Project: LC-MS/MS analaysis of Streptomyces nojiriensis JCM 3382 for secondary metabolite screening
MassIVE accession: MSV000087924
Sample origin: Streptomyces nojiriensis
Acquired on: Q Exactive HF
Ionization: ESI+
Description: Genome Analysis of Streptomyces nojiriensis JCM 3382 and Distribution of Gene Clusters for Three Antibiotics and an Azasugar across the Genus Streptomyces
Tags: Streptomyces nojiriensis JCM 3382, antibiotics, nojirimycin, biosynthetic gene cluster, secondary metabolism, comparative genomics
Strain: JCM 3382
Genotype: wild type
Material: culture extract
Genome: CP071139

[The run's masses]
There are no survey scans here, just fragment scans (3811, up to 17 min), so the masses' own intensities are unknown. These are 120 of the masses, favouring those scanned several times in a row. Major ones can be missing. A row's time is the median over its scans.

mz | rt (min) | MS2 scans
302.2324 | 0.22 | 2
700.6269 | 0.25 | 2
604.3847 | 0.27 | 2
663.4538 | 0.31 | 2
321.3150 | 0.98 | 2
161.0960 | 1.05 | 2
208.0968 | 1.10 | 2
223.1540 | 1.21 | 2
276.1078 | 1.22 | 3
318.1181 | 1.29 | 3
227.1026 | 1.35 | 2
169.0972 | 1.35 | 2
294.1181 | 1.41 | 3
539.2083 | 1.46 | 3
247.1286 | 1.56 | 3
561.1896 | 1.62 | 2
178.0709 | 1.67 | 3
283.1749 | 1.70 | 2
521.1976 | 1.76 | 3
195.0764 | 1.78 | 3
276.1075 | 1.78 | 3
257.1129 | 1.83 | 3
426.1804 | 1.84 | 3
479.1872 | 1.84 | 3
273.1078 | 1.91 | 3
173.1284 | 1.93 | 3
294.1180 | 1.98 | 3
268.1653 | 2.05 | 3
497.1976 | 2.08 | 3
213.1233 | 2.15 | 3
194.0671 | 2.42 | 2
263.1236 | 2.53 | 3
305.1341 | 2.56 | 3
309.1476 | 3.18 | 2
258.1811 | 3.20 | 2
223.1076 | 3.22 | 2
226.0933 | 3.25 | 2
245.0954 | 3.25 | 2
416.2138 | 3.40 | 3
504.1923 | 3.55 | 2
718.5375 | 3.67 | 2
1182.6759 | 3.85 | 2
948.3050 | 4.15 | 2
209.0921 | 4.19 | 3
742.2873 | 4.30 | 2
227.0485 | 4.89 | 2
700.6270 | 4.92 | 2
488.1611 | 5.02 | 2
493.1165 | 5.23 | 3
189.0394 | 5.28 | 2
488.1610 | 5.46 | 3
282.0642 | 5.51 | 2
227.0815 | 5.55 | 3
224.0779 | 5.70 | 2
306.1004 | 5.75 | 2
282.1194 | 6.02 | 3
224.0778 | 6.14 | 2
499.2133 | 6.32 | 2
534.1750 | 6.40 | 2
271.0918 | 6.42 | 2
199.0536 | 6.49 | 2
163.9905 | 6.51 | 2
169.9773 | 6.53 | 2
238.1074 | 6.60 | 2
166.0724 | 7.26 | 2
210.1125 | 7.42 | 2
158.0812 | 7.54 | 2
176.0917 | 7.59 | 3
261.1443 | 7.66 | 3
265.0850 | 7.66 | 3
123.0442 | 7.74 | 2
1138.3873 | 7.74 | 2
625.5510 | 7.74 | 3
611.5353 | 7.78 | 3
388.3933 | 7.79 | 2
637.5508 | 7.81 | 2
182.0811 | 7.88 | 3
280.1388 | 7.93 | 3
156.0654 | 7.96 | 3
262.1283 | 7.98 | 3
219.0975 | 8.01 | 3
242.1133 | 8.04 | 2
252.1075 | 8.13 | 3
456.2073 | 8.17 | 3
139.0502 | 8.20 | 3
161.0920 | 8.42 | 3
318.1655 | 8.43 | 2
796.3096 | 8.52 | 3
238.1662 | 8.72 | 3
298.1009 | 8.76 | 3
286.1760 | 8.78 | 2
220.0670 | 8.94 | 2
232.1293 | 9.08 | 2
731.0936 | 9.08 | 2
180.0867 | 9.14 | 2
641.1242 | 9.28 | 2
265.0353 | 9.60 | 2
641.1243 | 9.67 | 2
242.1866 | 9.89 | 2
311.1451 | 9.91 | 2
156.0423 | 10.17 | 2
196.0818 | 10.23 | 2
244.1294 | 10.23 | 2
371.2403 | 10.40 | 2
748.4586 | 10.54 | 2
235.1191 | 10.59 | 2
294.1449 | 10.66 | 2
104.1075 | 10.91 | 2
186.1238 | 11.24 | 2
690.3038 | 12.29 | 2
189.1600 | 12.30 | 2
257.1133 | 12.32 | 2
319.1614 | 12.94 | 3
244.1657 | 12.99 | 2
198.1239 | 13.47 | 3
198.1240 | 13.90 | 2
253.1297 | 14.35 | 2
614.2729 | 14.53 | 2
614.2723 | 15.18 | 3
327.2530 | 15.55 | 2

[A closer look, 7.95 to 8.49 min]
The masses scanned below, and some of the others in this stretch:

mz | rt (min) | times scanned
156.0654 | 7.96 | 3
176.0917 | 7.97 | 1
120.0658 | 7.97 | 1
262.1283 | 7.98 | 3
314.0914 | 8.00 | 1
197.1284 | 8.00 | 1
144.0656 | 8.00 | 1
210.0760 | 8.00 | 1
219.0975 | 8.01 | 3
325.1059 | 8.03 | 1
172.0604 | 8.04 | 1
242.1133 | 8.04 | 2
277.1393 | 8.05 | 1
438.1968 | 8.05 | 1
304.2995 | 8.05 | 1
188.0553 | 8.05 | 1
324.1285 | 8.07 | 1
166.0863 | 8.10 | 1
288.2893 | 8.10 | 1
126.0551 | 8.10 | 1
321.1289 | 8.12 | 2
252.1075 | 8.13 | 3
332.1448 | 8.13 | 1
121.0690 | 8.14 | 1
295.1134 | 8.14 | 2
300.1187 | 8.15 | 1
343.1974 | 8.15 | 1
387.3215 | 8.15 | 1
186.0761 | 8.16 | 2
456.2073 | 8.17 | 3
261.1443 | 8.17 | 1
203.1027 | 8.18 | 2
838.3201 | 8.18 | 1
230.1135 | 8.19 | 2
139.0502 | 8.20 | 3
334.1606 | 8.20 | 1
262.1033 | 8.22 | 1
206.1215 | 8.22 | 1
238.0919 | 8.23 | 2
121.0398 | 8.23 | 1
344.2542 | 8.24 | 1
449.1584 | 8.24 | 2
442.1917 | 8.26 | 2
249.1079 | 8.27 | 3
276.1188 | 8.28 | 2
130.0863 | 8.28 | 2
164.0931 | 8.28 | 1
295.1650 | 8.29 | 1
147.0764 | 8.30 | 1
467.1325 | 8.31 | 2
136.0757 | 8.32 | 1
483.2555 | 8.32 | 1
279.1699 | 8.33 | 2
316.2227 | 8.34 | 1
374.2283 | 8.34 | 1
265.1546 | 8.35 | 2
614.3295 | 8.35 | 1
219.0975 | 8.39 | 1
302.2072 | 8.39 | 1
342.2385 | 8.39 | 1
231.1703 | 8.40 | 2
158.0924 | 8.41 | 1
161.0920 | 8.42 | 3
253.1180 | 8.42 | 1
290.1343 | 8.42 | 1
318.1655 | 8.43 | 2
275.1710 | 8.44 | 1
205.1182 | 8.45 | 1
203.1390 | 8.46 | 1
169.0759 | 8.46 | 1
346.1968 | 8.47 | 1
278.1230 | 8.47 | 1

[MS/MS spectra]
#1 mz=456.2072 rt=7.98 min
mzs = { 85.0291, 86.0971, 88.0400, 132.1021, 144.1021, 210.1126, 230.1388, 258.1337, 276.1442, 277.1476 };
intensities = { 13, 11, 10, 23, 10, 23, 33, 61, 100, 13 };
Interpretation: Ion C18H34NO12+, likely [M+H]+ of C18H33NO12; structure open. Confidence 0.98.
Candidates for C18H33NO12 [M+H]+, with the chance of each:
  0.23 CC(C)CC(NCC1(O)OCC(O)C(OC2OC(CO)C(O)C(O)C2O)C1O)C(=O)O
  0.13 CC(C)CC(NCC1(O)OC(CO)C(OC2OC(CO)C(O)C(O)C2O)C1O)C(=O)O
  0.64 something else
Fragment ions:
  85.0291 C4H5O2+
  86.0971 C5H12N+
  88.0400 C3H6NO2+
  132.1021 C6H14NO2+
  144.1021 C7H14NO2+
  210.1126 C11H16NO3+
  230.1388 C11H20NO4+
  258.1337 C12H20NO5+
  276.1442 C12H22NO6+

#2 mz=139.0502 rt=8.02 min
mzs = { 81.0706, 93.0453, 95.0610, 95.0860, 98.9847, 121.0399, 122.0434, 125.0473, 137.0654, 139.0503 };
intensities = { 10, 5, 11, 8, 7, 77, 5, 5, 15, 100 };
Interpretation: Ion C6H7N2O2+, likely [M+H]+ of C6H6N2O2; structure open. Confidence 0.96.
Candidates for C6H6N2O2 [M+H]+, with the chance of each:
  0.13 2-aminonicotinic acid, Nc1ncccc1C(=O)O
  0.07 Nicoxamat, O=C(NO)c1cccnc1
  0.06 Urocanic acid, O=C(O)C=Cc1cnc[nH]1
  0.74 something else
Fragment ions:
  93.0453 C5H5N2+ loss of CH2O2
  95.0610 C5H7N2+ loss of CO2
  121.0399 C6H5N2O+ loss of H2O
  139.0503 C6H7N2O2+ precursor

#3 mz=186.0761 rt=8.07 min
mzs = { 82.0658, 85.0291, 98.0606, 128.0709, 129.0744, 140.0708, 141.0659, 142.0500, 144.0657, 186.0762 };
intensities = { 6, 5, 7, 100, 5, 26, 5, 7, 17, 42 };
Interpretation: Ion formula C8H12NO4+; adduct and structure open. Confidence 1.00.
Fragment ions:
  82.0658 C5H8N+
  85.0291 C4H5O2+
  98.0606 C5H8NO+ loss of C3H4O3
  128.0709 C6H10NO2+ loss of C2H2O2
  140.0708 C7H10NO2+ loss of CH2O2
  142.0500 C6H8NO3+ loss of C2H4O
  144.0657 C6H10NO3+ loss of C2H2O
  186.0762 C8H12NO4+ precursor

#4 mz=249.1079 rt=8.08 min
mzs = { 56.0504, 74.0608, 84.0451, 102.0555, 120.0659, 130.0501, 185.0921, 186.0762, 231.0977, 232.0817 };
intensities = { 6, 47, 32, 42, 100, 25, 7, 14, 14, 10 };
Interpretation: Tentatively gamma-glutamylthreonine, CC(O)C(NC(=O)CCC(N)C(=O)O)C(=O)O (C9H16N2O6, [M+H]+). Confidence 0.68. Likely class: Carboxylic acids and derivatives.
Candidates for C9H16N2O6 [M+H]+, with the chance of each:
  0.68 gamma-glutamylthreonine, CC(O)C(NC(=O)CCC(N)C(=O)O)C(=O)O
  0.32 something else
Fragment ions:
  56.0504 C3H6N+
  74.0608 C3H8NO+
  84.0451 C4H6NO+
  102.0555 C4H8NO2+
  120.0659 C4H10NO3+
  130.0501 C5H8NO3+
  185.0921 C8H13N2O3+ loss of CH2O2 + H2O
  186.0762 C8H12NO4+ loss of CH5NO2
  231.0977 C9H15N2O5+ loss of H2O
  232.0817 C9H14NO6+ loss of NH3

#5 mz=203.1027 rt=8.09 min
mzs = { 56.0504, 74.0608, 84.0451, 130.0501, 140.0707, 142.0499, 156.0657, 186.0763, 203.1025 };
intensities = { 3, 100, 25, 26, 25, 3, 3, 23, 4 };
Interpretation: Ion C8H15N2O4+, likely [M+H]+ of C8H14N2O4; structure open. Confidence 0.88. Likely class: Carboxylic acids and derivatives.
Candidates for C8H14N2O4 [M+H]+, with the chance of each:
  0.32 2-amino-5-oxo-5-(2-oxopropylamino)pentanoic acid, CC(=O)CNC(=O)CCC(N)C(=O)O
  0.09 Coprine, NC(CCC(=O)NC1(O)CC1)C(=O)O
  0.59 something else
Fragment ions:
  74.0608 C3H8NO+
  84.0451 C4H6NO+
  130.0501 C5H8NO3+ loss of C3H7NO
  140.0707 C7H10NO2+ loss of CH5NO2
  186.0763 C8H12NO4+ loss of NH3
  203.1025 C8H15N2O4+ precursor

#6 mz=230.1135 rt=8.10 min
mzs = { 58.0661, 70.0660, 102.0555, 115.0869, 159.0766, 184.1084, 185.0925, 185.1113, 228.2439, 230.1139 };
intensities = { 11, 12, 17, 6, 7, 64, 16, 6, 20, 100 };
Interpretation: Ion formula C9H16N3O4+; adduct and structure open. Confidence 0.98.
Fragment ions:
  58.0661 C3H8N+
  70.0660 C4H8N+
  102.0555 C4H8NO2+
  115.0869 C5H11N2O+
  159.0766 C6H11N2O3+ loss of C3H5NO
  184.1084 C8H14N3O2+ loss of CH2O2
  185.0925 C8H13N2O3+ loss of CH3NO
  230.1139 C9H16N3O4+ precursor

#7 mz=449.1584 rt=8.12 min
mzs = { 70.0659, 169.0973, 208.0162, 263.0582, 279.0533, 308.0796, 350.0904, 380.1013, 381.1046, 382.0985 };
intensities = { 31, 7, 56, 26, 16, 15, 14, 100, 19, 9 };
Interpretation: Ion C21H26ClN4O5+, likely [M+H]+ of C21H25ClN4O5; structure open. Confidence 0.97. Likely class: Carboxylic acids and derivatives.
Candidates for C21H25ClN4O5 [M+H]+, with the chance of each:
  0.16 COC(=O)C(NC(=O)C1(C)COC(c2cn(C)c3cc(Cl)cc(O)c23)=N1)C1CCCN1 (in silico)
  0.84 something else
Fragment ions:
  70.0659 C4H8N+
  169.0973 C8H13N2O2+
  208.0162 C10H7ClNO2+
  263.0582 C13H12ClN2O2+
  279.0533 C13H12ClN2O3+
  350.0904 C16H17ClN3O4+ loss of C5H9NO
  380.1013 C17H19ClN3O5+ loss of C4H7N

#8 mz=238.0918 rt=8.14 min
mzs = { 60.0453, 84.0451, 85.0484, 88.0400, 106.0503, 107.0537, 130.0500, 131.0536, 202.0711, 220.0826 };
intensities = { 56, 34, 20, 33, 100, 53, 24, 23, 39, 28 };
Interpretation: Best ion formula, uncertain: C8H16NO7+. Confidence 0.61.
Fragment ions:
  60.0453 C2H6NO+
  84.0451 C4H6NO+
  88.0400 C3H6NO2+
  106.0503 C3H8NO3+
  130.0500 C5H8NO3+
  202.0711 C8H12NO5+ loss of 2 H2O
  220.0826 C8H14NO6+ loss of H2O

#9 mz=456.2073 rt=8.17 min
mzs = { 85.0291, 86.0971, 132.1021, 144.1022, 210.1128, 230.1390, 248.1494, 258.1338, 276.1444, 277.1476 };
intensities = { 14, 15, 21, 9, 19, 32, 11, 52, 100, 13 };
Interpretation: Ion C18H34NO12+, likely [M+H]+ of C18H33NO12; structure open. Confidence 0.98.
Candidates for C18H33NO12 [M+H]+, with the chance of each:
  0.23 CC(C)CC(NCC1(O)OCC(O)C(OC2OC(CO)C(O)C(O)C2O)C1O)C(=O)O
  0.13 CC(C)CC(NCC1(O)OC(CO)C(OC2OC(CO)C(O)C(O)C2O)C1O)C(=O)O
  0.64 something else
Fragment ions:
  85.0291 C4H5O2+
  86.0971 C5H12N+
  132.1021 C6H14NO2+
  144.1022 C7H14NO2+
  210.1128 C11H16NO3+
  230.1390 C11H20NO4+
  248.1494 C11H22NO5+
  258.1338 C12H20NO5+
  276.1444 C12H22NO6+

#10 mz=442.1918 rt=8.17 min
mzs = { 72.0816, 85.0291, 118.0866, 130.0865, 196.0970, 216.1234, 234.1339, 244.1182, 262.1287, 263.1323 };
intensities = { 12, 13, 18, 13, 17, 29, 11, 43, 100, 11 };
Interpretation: Ion formula C17H32NO12+; adduct and structure open. Confidence 1.00.
Fragment ions:
  72.0816 C4H10N+
  85.0291 C4H5O2+
  118.0866 C5H12NO2+
  130.0865 C6H12NO2+
  196.0970 C10H14NO3+
  216.1234 C10H18NO4+
  234.1339 C10H20NO5+
  244.1182 C11H18NO5+
  262.1287 C11H20NO6+

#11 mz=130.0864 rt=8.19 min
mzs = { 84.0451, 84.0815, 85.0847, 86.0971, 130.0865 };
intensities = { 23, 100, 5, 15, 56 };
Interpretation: Ion formula C6H12NO2+; adduct and structure open. Confidence 1.00. Likely class: Carboxylic acids and derivatives.
Fragment ions:
  84.0451 C4H6NO+ loss of C2H6O
  84.0815 C5H10N+ loss of CH2O2
  86.0971 C5H12N+ loss of CO2
  130.0865 C6H12NO2+ precursor

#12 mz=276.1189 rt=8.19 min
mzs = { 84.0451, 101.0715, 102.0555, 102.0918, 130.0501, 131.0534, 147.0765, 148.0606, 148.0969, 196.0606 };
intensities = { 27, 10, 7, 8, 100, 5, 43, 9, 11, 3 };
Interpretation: Ion formula C10H18N3O6+; adduct and structure open. Confidence 1.00. Likely class: Carboxylic acids and derivatives.
Fragment ions:
  84.0451 C4H6NO+
  101.0715 C4H9N2O+
  102.0555 C4H8NO2+
  102.0918 C5H12NO+
  130.0501 C5H8NO3+
  147.0765 C5H11N2O3+
  148.0606 C5H10NO4+
  148.0969 C6H14NO3+

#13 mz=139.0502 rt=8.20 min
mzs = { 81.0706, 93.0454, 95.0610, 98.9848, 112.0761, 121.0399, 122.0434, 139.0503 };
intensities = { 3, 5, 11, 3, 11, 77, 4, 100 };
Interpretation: Urocanic acid, C6H6N2O2, [M+H]+, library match (level 2). SMILES O=C(O)C=Cc1cnc[nH]1. Compound class: Organoheterocyclic compounds > Azoles.
Fragment ions:
  93.0454 C5H5N2+ loss of CH2O2
  95.0610 C5H7N2+ loss of CO2
  121.0399 C6H5N2O+ loss of H2O
  139.0503 C6H7N2O2+ precursor

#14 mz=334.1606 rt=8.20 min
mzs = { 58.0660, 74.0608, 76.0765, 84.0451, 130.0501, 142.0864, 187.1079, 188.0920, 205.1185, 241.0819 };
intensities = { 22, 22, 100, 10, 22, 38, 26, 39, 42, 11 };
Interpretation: Ion C13H24N3O7+, likely [M+H]+ of C13H23N3O7; structure open. Confidence 0.98. Likely class: Carboxylic acids and derivatives.
Candidates for C13H23N3O7 [M+H]+, with the chance of each:
  0.19 CC(CO)NC(=O)CCC(NC(=O)CCC(N)C(=O)O)C(=O)O (in silico)
  0.81 something else
Fragment ions:
  58.0660 C3H8N+
  74.0608 C3H8NO+
  76.0765 C3H10NO+
  84.0451 C4H6NO+
  130.0501 C5H8NO3+
  142.0864 C7H12NO2+
  187.1079 C8H15N2O3+
  188.0920 C8H14NO4+
  205.1185 C8H17N2O4+
  241.0819 C10H13N2O5+

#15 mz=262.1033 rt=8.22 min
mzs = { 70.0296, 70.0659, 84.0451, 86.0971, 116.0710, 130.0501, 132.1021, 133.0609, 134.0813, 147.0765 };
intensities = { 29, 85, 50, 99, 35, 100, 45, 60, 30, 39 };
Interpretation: Ion C9H16N3O6+, likely [M+H]+ of C9H15N3O6; structure open. Confidence 0.98.
Candidates for C9H15N3O6 [M+H]+, with the chance of each:
  0.16 gamma-Glutamylasparagine, NC(=O)CC(NC(=O)CCC(N)C(=O)O)C(=O)O
  0.08 aspartylglutamine, NC(=O)CCC(NC(=O)C(N)CC(=O)O)C(=O)O
  0.07 NC(=O)CCC(NC(=O)CC(N)C(=O)O)C(=O)O
  0.69 something else
Fragment ions:
  70.0296 C3H4NO+
  70.0659 C4H8N+
  84.0451 C4H6NO+
  86.0971 C5H12N+
  116.0710 C5H10NO2+
  130.0501 C5H8NO3+
  132.1021 C6H14NO2+
  133.0609 C4H9N2O3+
  134.0813 C5H12NO3+
  147.0765 C5H11N2O3+

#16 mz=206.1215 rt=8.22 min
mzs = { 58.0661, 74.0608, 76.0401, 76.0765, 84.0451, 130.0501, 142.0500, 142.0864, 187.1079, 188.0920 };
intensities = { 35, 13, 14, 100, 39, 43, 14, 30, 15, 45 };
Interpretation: Ion C8H17N2O4+, likely [M+H]+ of C8H16N2O4; structure open. Confidence 0.93. Likely class: Carboxylic acids and derivatives. The selected precursor is its M+1 isotope peak.

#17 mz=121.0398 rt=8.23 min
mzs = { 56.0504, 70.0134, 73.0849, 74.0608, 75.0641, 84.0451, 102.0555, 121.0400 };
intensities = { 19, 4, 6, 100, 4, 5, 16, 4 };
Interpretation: Best ion formula, uncertain: C6H5N2O+. Another ion of the same compound would help confirm this. Some main peaks are unassigned, so the spectrum may be mixed.

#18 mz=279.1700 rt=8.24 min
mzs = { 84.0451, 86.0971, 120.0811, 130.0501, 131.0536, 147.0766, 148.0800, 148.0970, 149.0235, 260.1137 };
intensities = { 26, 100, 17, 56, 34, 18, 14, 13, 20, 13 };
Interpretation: Low-mass fragments fit 149.0235 C8H5O3+, 148.0970 C6H14NO3+, 147.0766 C5H11N2O3+, 130.0501 C5H8NO3+, 120.0811 C8H10N+, 86.0971 C5H12N+, 84.0451 C4H6NO+. Often a marker: 149.0235 (phthalate), 120.0811 (phenylalanine immonium), 86.0971 (leucine or isoleucine immonium); isomers are possible.

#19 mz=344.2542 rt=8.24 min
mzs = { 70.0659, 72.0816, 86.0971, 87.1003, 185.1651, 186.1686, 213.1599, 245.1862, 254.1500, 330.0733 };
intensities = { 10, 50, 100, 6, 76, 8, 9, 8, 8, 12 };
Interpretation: Ion C17H34N3O4+, likely [M+H]+ of C17H33N3O4; structure open. Confidence 0.97. Likely class: Polypeptides.
Candidates for C17H33N3O4 [M+H]+, with the chance of each:
  0.06 Val-Ile-Ile, CCC(C)C(NC(=O)C(NC(=O)C(N)C(C)C)C(C)CC)C(=O)O
  0.04 Val-Ile-Leu, CCC(C)C(NC(=O)C(N)C(C)C)C(=O)NC(CC(C)C)C(=O)O
  0.03 Val-Leu-Ile, CCC(C)C(NC(=O)C(CC(C)C)NC(=O)C(N)C(C)C)C(=O)O
  0.87 something else
Fragment ions:
  70.0659 C4H8N+
  72.0816 C4H10N+
  86.0971 C5H12N+
  185.1651 C10H21N2O+
  213.1599 C11H21N2O2+
  245.1862 C12H25N2O3+ loss of C5H9NO

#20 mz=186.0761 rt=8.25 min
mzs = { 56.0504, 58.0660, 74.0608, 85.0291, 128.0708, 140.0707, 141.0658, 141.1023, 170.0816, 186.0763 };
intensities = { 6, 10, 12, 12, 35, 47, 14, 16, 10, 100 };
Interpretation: Elutes with scan 5, and the two masses fit one molecule, C8H14N2O4, as [M+H]+ there and [M+H-NH3]+ here. So this ion is probably C8H12NO4+.
Fragment ions:
  56.0504 C3H6N+
  58.0660 C3H8N+
  74.0608 C3H8NO+
  85.0291 C4H5O2+
  128.0708 C6H10NO2+ loss of C2H2O2
  140.0707 C7H10NO2+ loss of CH2O2
  186.0763 C8H12NO4+ precursor

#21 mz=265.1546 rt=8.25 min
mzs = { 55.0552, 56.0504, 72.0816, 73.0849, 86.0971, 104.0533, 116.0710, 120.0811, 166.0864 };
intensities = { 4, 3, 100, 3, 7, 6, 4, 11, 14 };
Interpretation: Neutral formula C14H20N2O3 ([M+H]+); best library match Valylphenylalanine, SMILES CC(C)C(N)C(=O)NC(Cc1ccccc1)C(=O)O. Compound class: Carboxylic acids and derivatives.
Fragment ions:
  55.0552 C4H7+
  56.0504 C3H6N+
  72.0816 C4H10N+ valine immonium
  86.0971 C5H12N+
  116.0710 C5H10NO2+
  120.0811 C8H10N+ phenylalanine immonium
  166.0864 C9H12NO2+ from *NC(Cc1ccccc1)C(=O)O

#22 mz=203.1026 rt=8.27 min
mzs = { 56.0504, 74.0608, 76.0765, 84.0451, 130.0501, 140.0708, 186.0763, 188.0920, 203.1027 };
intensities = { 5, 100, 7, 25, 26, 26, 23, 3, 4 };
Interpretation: Ion C8H15N2O4+, likely [M+H]+ of C8H14N2O4; structure open. Confidence 0.88. Likely class: Carboxylic acids and derivatives.
Candidates for C8H14N2O4 [M+H]+, with the chance of each:
  0.32 2-amino-5-oxo-5-(2-oxopropylamino)pentanoic acid, CC(=O)CNC(=O)CCC(N)C(=O)O
  0.09 Coprine, NC(CCC(=O)NC1(O)CC1)C(=O)O
  0.59 something else
Fragment ions:
  56.0504 C3H6N+
  74.0608 C3H8NO+
  76.0765 C3H10NO+
  84.0451 C4H6NO+
  130.0501 C5H8NO3+ loss of C3H7NO
  140.0708 C7H10NO2+ loss of CH5NO2
  186.0763 C8H12NO4+ loss of NH3
  203.1027 C8H15N2O4+ precursor

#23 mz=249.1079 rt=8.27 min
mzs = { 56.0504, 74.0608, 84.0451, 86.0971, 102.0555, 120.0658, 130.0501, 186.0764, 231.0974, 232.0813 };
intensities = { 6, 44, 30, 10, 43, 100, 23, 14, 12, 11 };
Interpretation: Tentatively gamma-glutamylthreonine, CC(O)C(NC(=O)CCC(N)C(=O)O)C(=O)O (C9H16N2O6, [M+H]+). Confidence 0.67. Likely class: Carboxylic acids and derivatives.
Candidates for C9H16N2O6 [M+H]+, with the chance of each:
  0.67 gamma-glutamylthreonine, CC(O)C(NC(=O)CCC(N)C(=O)O)C(=O)O
  0.33 something else
Fragment ions:
  56.0504 C3H6N+
  74.0608 C3H8NO+
  84.0451 C4H6NO+
  86.0971 C5H12N+
  102.0555 C4H8NO2+
  120.0658 C4H10NO3+
  130.0501 C5H8NO3+
  186.0764 C8H12NO4+ loss of CH5NO2
  231.0974 C9H15N2O5+ loss of H2O

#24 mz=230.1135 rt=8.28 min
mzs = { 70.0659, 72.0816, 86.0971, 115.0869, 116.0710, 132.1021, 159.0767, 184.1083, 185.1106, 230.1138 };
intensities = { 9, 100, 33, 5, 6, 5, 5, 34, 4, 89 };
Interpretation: Ion formula C9H16N3O4+; adduct and structure open. Confidence 0.97.
Fragment ions:
  70.0659 C4H8N+
  72.0816 C4H10N+
  86.0971 C5H12N+
  115.0869 C5H11N2O+
  116.0710 C5H10NO2+
  132.1021 C6H14NO2+ loss of C3H2N2O2
  159.0767 C6H11N2O3+ loss of C3H5NO
  184.1083 C8H14N3O2+ loss of CH2O2
  230.1138 C9H16N3O4+ precursor

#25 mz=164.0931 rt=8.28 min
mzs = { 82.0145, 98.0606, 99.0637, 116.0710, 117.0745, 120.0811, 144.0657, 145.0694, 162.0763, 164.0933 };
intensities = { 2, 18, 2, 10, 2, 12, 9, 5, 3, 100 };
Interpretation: Low-mass fragments fit 120.0811 C8H10N+, 116.0710 C5H10NO2+, 98.0606 C5H8NO+. Often a marker: 120.0811 (phenylalanine immonium); isomers are possible.

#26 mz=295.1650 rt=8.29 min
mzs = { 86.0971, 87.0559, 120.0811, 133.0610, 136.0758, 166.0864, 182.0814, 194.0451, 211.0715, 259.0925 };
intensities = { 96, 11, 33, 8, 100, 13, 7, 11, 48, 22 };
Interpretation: [M+H]+ of C15H22N2O4; probably H-Leu-Tyr-OH, CC(C)CC(N)C(=O)NC(Cc1ccc(O)cc1)C(=O)O or a near isomer. Confidence 0.81. Likely class: Carboxylic acids and derivatives.
Fragment ions:
  86.0971 C5H12N+
  87.0559 C3H7N2O+
  120.0811 C8H10N+
  133.0610 C4H9N2O3+
  136.0758 C8H10NO+
  166.0864 C9H12NO2+
  182.0814 C9H12NO3+
  194.0451 C9H8NO4+
  211.0715 C9H11N2O4+ loss of C6H12

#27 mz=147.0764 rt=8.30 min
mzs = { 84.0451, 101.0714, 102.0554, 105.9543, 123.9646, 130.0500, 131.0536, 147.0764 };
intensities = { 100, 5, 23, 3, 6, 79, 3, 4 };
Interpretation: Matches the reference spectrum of Glutamine. Formula C5H10N2O3, ion [M+H]+, structure N=C(O)CCC(N)C(=O)O. Regioisomers cannot be ruled out by MS2. Belongs to Carboxylic acids and derivatives.
Fragment ions:
  84.0451 C4H6NO+ loss of CH5NO2
  101.0714 C4H9N2O+ loss of CH2O2
  102.0554 C4H8NO2+ loss of CH3NO
  130.0500 C5H8NO3+ loss of NH3
  147.0764 C5H11N2O3+ precursor

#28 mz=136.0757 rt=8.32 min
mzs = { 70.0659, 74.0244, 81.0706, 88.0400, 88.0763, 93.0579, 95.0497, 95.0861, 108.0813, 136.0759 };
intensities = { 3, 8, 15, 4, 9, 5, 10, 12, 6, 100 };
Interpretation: Ion formula C8H10NO+; adduct and structure open. Confidence 0.93.
Fragment ions:
  70.0659 C4H8N+ loss of C4H2O
  81.0706 C6H9+ loss of C2HNO
  93.0579 C6H7N+•
  95.0497 C6H7O+ loss of C2H3N
  108.0813 C7H10N+ loss of CO
  136.0759 C8H10NO+ precursor

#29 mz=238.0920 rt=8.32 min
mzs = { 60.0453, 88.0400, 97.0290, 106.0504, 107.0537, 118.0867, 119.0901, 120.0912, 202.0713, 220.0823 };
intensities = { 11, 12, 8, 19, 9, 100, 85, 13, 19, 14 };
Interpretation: Ion C8H16NO7+, likely [M+H]+ of C8H15NO7; structure open. Confidence 0.82.
Fragment ions:
  60.0453 C2H6NO+
  88.0400 C3H6NO2+
  97.0290 C5H5O2+
  106.0504 C3H8NO3+
  118.0867 C5H12NO2+
  202.0713 C8H12NO5+ loss of 2 H2O
  220.0823 C8H14NO6+ loss of H2O

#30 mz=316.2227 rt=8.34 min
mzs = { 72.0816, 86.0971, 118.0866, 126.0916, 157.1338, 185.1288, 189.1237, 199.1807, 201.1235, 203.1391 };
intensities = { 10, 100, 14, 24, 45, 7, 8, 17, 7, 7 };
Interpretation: [M+H]+ of C15H29N3O4; a weak lead is Ala-Leu-Ile, CCC(C)C(NC(=O)C(CC(C)C)NC(=O)C(C)N)C(=O)O or something close to it. Confidence 0.50.
Fragment ions:
  72.0816 C4H10N+
  86.0971 C5H12N+
  118.0866 C5H12NO2+
  126.0916 C7H12NO+
  157.1338 C8H17N2O+
  185.1288 C9H17N2O2+
  189.1237 C8H17N2O3+
  199.1807 C11H23N2O+
  201.1235 C9H17N2O3+
  203.1391 C9H19N2O3+

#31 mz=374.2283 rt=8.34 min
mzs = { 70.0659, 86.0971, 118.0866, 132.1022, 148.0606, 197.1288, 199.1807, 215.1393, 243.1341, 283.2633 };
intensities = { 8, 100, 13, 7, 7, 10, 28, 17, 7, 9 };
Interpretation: Ion C17H32N3O6+, likely [M+H]+ of C17H31N3O6; structure open. Confidence 1.00.
Candidates for C17H31N3O6 [M+H]+, with the chance of each:
  0.07 Leu-Leu-Glu, CC(C)CC(N)C(=O)NC(CC(C)C)C(=O)NC(CCC(=O)O)C(=O)O
  0.05 Ile-Ile-Glu, CCC(C)C(N)C(=O)NC(C(=O)NC(CCC(=O)O)C(=O)O)C(C)CC
  0.03 Ile-Glu-Ile, CCC(C)C(N)C(=O)NC(CCC(=O)O)C(=O)NC(C(=O)O)C(C)CC
  0.03 Ile-Leu-Glu, CCC(C)C(N)C(=O)NC(CC(C)C)C(=O)NC(CCC(=O)O)C(=O)O
  0.82 something else
Fragment ions:
  70.0659 C4H8N+
  86.0971 C5H12N+
  118.0866 C5H12NO2+
  132.1022 C6H14NO2+
  148.0606 C5H10NO4+
  197.1288 C10H17N2O2+
  199.1807 C11H23N2O+
  215.1393 C10H19N2O3+
  243.1341 C11H19N2O4+

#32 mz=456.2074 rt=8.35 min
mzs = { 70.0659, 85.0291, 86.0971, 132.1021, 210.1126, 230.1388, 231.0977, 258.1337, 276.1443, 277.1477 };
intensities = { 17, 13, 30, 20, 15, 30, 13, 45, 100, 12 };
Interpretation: Ion C18H34NO12+, likely [M+H]+ of C18H33NO12; structure open. Confidence 0.95.
Candidates for C18H33NO12 [M+H]+, with the chance of each:
  0.23 CC(C)CC(NCC1(O)OCC(O)C(OC2OC(CO)C(O)C(O)C2O)C1O)C(=O)O
  0.13 CC(C)CC(NCC1(O)OC(CO)C(OC2OC(CO)C(O)C(O)C2O)C1O)C(=O)O
  0.64 something else
Fragment ions:
  70.0659 C4H8N+
  85.0291 C4H5O2+
  86.0971 C5H12N+
  132.1021 C6H14NO2+
  210.1126 C11H16NO3+
  230.1388 C11H20NO4+
  258.1337 C12H20NO5+
  276.1443 C12H22NO6+

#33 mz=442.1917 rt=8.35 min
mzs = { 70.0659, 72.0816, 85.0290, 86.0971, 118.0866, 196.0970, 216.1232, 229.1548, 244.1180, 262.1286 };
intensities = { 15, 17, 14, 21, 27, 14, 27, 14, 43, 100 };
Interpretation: Ion C17H32NO12+, likely [M+H]+ of C17H31NO12; structure open. Confidence 0.95.
Fragment ions:
  70.0659 C4H8N+
  72.0816 C4H10N+
  85.0290 C4H5O2+
  86.0971 C5H12N+
  118.0866 C5H12NO2+
  196.0970 C10H14NO3+
  216.1232 C10H18NO4+
  244.1180 C11H18NO5+
  262.1286 C11H20NO6+

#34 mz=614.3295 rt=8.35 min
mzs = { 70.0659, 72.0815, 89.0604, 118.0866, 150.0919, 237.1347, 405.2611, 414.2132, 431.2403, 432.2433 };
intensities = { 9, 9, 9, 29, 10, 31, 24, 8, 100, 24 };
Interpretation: Best ion formula, uncertain: C30H44N7O7+. Confidence 0.53.
Fragment ions:
  70.0659 C4H8N+
  72.0815 C4H10N+
  118.0866 C5H12NO2+
  150.0919 C9H12NO+
  431.2403 C21H31N6O4+

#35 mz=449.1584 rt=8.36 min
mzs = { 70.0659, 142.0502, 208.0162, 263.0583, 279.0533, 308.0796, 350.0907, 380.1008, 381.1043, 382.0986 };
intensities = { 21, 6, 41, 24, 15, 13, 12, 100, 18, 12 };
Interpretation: Ion C21H26ClN4O5+, likely [M+H]+ of C21H25ClN4O5; structure open.

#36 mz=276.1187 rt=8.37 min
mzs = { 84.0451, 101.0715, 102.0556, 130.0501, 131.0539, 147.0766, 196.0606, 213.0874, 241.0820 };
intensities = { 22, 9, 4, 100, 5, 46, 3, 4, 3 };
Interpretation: Ion formula C10H18N3O6+; adduct and structure open. Confidence 1.00. Likely class: Carboxylic acids and derivatives.
Fragment ions:
  84.0451 C4H6NO+
  101.0715 C4H9N2O+
  102.0556 C4H8NO2+
  130.0501 C5H8NO3+
  147.0766 C5H11N2O3+

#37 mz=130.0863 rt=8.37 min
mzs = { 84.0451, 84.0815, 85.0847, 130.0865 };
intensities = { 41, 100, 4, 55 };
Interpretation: [M+H]+, C6H11NO2, O=C(O)C1CCCCN1, Pipecolic acid [level 2] Stereochemistry is not determined. Compound class: Organic acids and derivatives / Carboxylic acids and derivatives.
Fragment ions:
  84.0451 C4H6NO+ loss of C2H6O
  84.0815 C5H10N+ tetrahydropyridinium (piperidine type)
  130.0865 C6H12NO2+ precursor

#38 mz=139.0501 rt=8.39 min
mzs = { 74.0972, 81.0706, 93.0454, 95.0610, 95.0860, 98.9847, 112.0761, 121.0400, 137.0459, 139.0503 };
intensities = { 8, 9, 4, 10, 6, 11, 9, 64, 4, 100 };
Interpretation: Ion C6H7N2O2+, likely [M+H]+ of C6H6N2O2; structure open. Confidence 1.00.
Candidates for C6H6N2O2 [M+H]+, with the chance of each:
  0.11 2-aminonicotinic acid, Nc1ncccc1C(=O)O
  0.06 4-aminonicotinic acid, Nc1ccncc1C(=O)O
  0.05 Nicoxamat, O=C(NO)c1cccnc1
  0.78 something else
Fragment ions:
  93.0454 C5H5N2+ loss of CH2O2
  95.0610 C5H7N2+ loss of CO2
  121.0400 C6H5N2O+ loss of H2O
  139.0503 C6H7N2O2+ precursor

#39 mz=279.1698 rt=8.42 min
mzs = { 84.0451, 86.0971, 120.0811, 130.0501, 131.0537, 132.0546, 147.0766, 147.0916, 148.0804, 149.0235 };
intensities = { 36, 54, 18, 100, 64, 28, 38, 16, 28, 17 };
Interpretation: Low-mass fragments fit 149.0235 C8H5O3+, 147.0766 C5H11N2O3+, 130.0501 C5H8NO3+, 120.0811 C8H10N+, 86.0971 C5H12N+, 84.0451 C4H6NO+. Often a marker: 149.0235 (phthalate), 120.0811 (phenylalanine immonium), 86.0971 (leucine or isoleucine immonium); isomers are possible.

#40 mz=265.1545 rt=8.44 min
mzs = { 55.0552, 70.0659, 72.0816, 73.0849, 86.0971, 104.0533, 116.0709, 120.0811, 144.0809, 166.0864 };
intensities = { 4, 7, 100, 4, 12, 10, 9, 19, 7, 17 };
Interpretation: Level 2: Valylphenylalanine | C14H20N2O3 | [M+H]+ | CC(C)C(N)C(=O)NC(Cc1ccccc1)C(=O)O. Belongs to Carboxylic acids and derivatives.
Fragment ions:
  55.0552 C4H7+
  70.0659 C4H8N+
  72.0816 C4H10N+ valine immonium
  86.0971 C5H12N+
  116.0709 C5H10NO2+
  120.0811 C8H10N+ phenylalanine immonium
  166.0864 C9H12NO2+ from *NC(Cc1ccccc1)C(=O)O

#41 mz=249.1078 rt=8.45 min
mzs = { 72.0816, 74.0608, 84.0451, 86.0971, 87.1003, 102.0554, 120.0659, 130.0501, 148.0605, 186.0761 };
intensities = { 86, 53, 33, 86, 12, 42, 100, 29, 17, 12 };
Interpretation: Best ion formula, uncertain: C9H17N2O6+. The call may need more than this one scan. Confidence 0.56.
Candidates for C9H16N2O6 [M+H]+, with the chance of each:
  0.32 gamma-glutamylthreonine, CC(O)C(NC(=O)CCC(N)C(=O)O)C(=O)O
  0.68 something else
Fragment ions:
  72.0816 C4H10N+
  74.0608 C3H8NO+
  84.0451 C4H6NO+
  86.0971 C5H12N+
  102.0554 C4H8NO2+
  120.0659 C4H10NO3+
  130.0501 C5H8NO3+
  148.0605 C5H10NO4+
  186.0761 C8H12NO4+ loss of CH5NO2

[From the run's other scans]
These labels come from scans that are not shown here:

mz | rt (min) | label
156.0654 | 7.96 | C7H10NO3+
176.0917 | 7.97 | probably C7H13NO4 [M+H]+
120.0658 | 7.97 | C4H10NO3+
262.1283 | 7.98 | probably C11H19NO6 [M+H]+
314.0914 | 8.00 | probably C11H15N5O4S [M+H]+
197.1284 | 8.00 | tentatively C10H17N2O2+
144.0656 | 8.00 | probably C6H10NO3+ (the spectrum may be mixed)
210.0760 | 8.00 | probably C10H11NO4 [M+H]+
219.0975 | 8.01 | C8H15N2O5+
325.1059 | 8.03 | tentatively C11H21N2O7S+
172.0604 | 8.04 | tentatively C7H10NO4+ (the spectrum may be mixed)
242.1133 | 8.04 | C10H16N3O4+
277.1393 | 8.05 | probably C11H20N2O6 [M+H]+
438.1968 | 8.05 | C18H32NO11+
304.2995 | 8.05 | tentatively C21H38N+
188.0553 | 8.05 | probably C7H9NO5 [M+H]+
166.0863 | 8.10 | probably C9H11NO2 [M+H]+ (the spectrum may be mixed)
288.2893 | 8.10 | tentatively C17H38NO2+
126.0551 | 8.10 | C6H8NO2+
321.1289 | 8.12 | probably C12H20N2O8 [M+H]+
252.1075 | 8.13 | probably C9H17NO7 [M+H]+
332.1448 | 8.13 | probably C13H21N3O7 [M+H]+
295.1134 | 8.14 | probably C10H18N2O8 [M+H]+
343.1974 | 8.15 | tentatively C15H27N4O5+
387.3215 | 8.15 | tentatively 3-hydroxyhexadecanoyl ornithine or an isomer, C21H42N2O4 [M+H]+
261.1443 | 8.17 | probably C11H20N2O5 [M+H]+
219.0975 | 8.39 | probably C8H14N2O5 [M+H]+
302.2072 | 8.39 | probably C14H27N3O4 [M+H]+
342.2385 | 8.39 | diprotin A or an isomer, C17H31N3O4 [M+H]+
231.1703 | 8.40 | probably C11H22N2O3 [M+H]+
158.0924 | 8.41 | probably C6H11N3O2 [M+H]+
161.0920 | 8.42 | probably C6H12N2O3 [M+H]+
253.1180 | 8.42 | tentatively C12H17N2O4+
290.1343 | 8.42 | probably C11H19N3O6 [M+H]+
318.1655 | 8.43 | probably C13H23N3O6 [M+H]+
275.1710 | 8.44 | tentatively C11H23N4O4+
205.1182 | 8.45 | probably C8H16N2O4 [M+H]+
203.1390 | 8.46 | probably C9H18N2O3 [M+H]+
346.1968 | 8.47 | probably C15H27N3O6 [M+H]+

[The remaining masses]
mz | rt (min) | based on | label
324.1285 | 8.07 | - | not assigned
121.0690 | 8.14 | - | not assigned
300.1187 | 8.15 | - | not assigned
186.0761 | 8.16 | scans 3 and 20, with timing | probably [M+H-NH3]+ of the molecule that gives 203.1027 (C8H14N2O4)
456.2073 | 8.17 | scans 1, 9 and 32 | probably C18H33NO12 [M+H]+
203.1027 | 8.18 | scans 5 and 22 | probably C8H14N2O4 [M+H]+
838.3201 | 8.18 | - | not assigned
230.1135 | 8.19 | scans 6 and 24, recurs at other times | C9H16N3O4+ (perhaps background, or a peak's tail)
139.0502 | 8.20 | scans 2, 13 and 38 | putatively Urocanic acid, C6H6N2O2 [M+H]+
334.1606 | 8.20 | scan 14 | probably C13H23N3O7 [M+H]+
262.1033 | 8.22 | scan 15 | probably C9H15N3O6 [M+H]+
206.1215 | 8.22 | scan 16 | perhaps an isotope peak of C8H17N2O4+
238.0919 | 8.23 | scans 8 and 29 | probably C8H15NO7 [M+H]+
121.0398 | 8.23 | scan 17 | tentatively C6H5N2O+ (the spectrum may be mixed)
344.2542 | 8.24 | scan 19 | probably C17H33N3O4 [M+H]+
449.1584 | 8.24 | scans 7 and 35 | probably C21H25ClN4O5 [M+H]+
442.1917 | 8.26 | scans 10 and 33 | probably C17H31NO12 [M+H]+
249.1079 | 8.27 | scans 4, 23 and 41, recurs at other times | tentatively gamma-glutamylthreonine, C9H16N2O6 [M+H]+ (perhaps background, or a peak's tail)
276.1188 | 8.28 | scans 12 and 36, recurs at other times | C10H18N3O6+ (perhaps background, or a peak's tail)
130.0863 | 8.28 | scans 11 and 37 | putatively Pipecolic acid, C6H11NO2 [M+H]+
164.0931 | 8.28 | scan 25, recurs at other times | not assigned (perhaps background, or a peak's tail)
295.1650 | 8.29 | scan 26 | likely H-Leu-Tyr-OH or an isomer, C15H22N2O4 [M+H]+
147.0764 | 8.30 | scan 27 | putatively Glutamine, C5H10N2O3 [M+H]+
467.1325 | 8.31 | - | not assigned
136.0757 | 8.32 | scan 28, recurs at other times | C8H10NO+ (perhaps background, or a peak's tail)
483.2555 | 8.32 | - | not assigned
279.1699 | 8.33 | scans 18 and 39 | not assigned
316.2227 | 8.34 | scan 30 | tentatively Ala-Leu-Ile or an isomer, C15H29N3O4 [M+H]+
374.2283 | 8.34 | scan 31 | probably C17H31N3O6 [M+H]+
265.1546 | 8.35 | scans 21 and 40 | putatively Valylphenylalanine, C14H20N2O3 [M+H]+
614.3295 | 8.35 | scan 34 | tentatively C30H44N7O7+
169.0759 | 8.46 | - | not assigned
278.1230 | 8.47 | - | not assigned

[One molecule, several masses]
- At 8.18 min, 2 masses probably come from one molecule, C8H14N2O4: 203.1027 [M+H]+ and 186.0761 [M+H-NH3]+.